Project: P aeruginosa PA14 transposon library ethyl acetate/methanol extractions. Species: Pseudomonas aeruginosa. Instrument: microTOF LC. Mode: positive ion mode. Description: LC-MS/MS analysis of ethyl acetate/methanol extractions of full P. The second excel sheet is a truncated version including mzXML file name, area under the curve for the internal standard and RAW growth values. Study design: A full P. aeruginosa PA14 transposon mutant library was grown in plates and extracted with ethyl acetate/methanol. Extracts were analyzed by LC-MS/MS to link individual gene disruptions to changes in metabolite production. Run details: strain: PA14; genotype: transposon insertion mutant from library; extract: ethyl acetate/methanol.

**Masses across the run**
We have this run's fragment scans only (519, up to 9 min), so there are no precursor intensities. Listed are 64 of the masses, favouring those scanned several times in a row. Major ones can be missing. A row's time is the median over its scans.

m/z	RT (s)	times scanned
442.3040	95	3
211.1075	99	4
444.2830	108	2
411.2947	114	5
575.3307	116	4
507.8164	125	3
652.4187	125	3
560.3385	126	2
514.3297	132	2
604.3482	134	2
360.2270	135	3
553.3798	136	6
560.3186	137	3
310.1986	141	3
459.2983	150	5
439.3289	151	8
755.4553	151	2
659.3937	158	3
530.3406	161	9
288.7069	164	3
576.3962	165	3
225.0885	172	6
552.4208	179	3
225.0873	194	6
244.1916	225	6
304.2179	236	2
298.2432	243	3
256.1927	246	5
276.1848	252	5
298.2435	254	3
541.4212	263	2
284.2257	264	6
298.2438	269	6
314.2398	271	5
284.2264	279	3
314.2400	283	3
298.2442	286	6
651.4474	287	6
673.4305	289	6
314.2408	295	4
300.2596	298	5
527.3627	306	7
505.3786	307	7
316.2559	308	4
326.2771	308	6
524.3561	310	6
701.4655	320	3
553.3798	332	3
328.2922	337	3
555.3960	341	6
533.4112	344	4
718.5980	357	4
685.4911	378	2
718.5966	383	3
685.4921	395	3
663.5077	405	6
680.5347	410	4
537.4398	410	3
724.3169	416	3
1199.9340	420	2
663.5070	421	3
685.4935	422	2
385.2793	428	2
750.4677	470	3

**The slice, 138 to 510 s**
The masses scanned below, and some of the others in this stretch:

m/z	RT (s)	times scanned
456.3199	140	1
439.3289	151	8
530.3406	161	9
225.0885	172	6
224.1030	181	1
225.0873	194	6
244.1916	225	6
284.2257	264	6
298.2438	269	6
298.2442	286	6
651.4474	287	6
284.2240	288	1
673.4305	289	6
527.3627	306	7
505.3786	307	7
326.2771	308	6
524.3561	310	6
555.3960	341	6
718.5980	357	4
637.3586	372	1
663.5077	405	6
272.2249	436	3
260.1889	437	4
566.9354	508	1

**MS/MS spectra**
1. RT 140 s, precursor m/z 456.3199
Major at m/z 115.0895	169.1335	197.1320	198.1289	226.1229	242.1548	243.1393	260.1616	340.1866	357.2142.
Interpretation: Ion formula probably C22H42N5O5+. This ion alone may not settle the call. Confidence 0.77.
Peak assignments:
- m/z 169.1335 C9H17N2O+
- m/z 197.1320 C15H17+
- m/z 198.1289 C14H16N+
- m/z 226.1229 C15H16NO+
- m/z 242.1548 C16H20NO+
- m/z 243.1393 C16H19O2+
- m/z 260.1616 C11H22N3O4+
- m/z 340.1866 C16H26N3O5+
- m/z 357.2142 C16H29N4O5+ loss of C6H13N

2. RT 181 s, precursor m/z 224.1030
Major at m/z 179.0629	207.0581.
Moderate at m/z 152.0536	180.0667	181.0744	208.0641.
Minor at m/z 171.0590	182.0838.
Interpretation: Ion formula probably C13H11N4+. What was isolated is the M+1 isotope of that ion.

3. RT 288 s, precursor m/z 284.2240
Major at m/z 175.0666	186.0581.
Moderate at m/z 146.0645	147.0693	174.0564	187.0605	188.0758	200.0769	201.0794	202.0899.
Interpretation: Probably not a sample metabolite as such: calcium adduct ion, CaC15H34NO+. Confidence 0.55.

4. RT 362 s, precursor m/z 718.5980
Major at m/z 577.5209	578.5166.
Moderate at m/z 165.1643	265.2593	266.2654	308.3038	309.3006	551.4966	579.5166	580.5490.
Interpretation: Ion formula probably C44H80NO6+. Confidence 0.52.
Peak assignments:
- m/z 165.1643 C12H21+
- m/z 551.4966 C35H67O4+
- m/z 577.5209 C37H69O4+
- m/z 578.5166 C36H68NO4+
- m/z 580.5490 C40H70NO+

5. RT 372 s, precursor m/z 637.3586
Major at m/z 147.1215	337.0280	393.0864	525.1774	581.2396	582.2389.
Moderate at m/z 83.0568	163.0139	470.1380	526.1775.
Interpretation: Ion formula probably C33H53N2O8S+. The call may need more than this one scan. Some main peaks are unassigned, so the spectrum may be mixed.

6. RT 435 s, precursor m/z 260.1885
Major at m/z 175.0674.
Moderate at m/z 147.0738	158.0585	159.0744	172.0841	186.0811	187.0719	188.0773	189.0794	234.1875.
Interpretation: Probably not a sample metabolite as such: calcium adduct ion, CaC12H30NO2+. Confidence 0.53.

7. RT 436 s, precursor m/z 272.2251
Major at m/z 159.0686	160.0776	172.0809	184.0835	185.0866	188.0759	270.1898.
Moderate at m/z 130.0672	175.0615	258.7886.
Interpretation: Ion formula probably C15H30NO3+. This scan alone may not settle the call. Some main peaks are unassigned, so the spectrum may be mixed.

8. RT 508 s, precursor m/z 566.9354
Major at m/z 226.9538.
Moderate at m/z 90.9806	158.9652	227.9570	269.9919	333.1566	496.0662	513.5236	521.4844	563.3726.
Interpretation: Reads as inorganic or metal-containing ion. This scan alone may not settle the call. Confidence 0.71.

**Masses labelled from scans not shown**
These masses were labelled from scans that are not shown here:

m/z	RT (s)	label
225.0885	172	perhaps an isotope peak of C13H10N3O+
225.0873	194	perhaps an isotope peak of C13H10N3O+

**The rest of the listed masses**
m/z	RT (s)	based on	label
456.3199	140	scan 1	tentatively C22H42N5O5+
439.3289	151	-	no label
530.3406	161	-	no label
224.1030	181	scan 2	perhaps an isotope peak of C13H11N4+
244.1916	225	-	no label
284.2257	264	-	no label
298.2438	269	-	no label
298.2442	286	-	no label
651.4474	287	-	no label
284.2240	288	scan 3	probably a calcium adduct ion
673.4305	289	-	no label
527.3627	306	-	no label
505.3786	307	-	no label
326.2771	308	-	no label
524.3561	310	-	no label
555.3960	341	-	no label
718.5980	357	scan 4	tentatively C44H80NO6+
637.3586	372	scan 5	tentatively C33H53N2O8S+ (the spectrum may be mixed)
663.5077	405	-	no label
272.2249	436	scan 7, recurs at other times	tentatively C15H30NO3+ (the spectrum may be mixed) (perhaps background, or a peak's tail)
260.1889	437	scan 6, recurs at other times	probably a calcium adduct ion (perhaps background, or a peak's tail)
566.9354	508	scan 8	probably an inorganic or metal-containing ion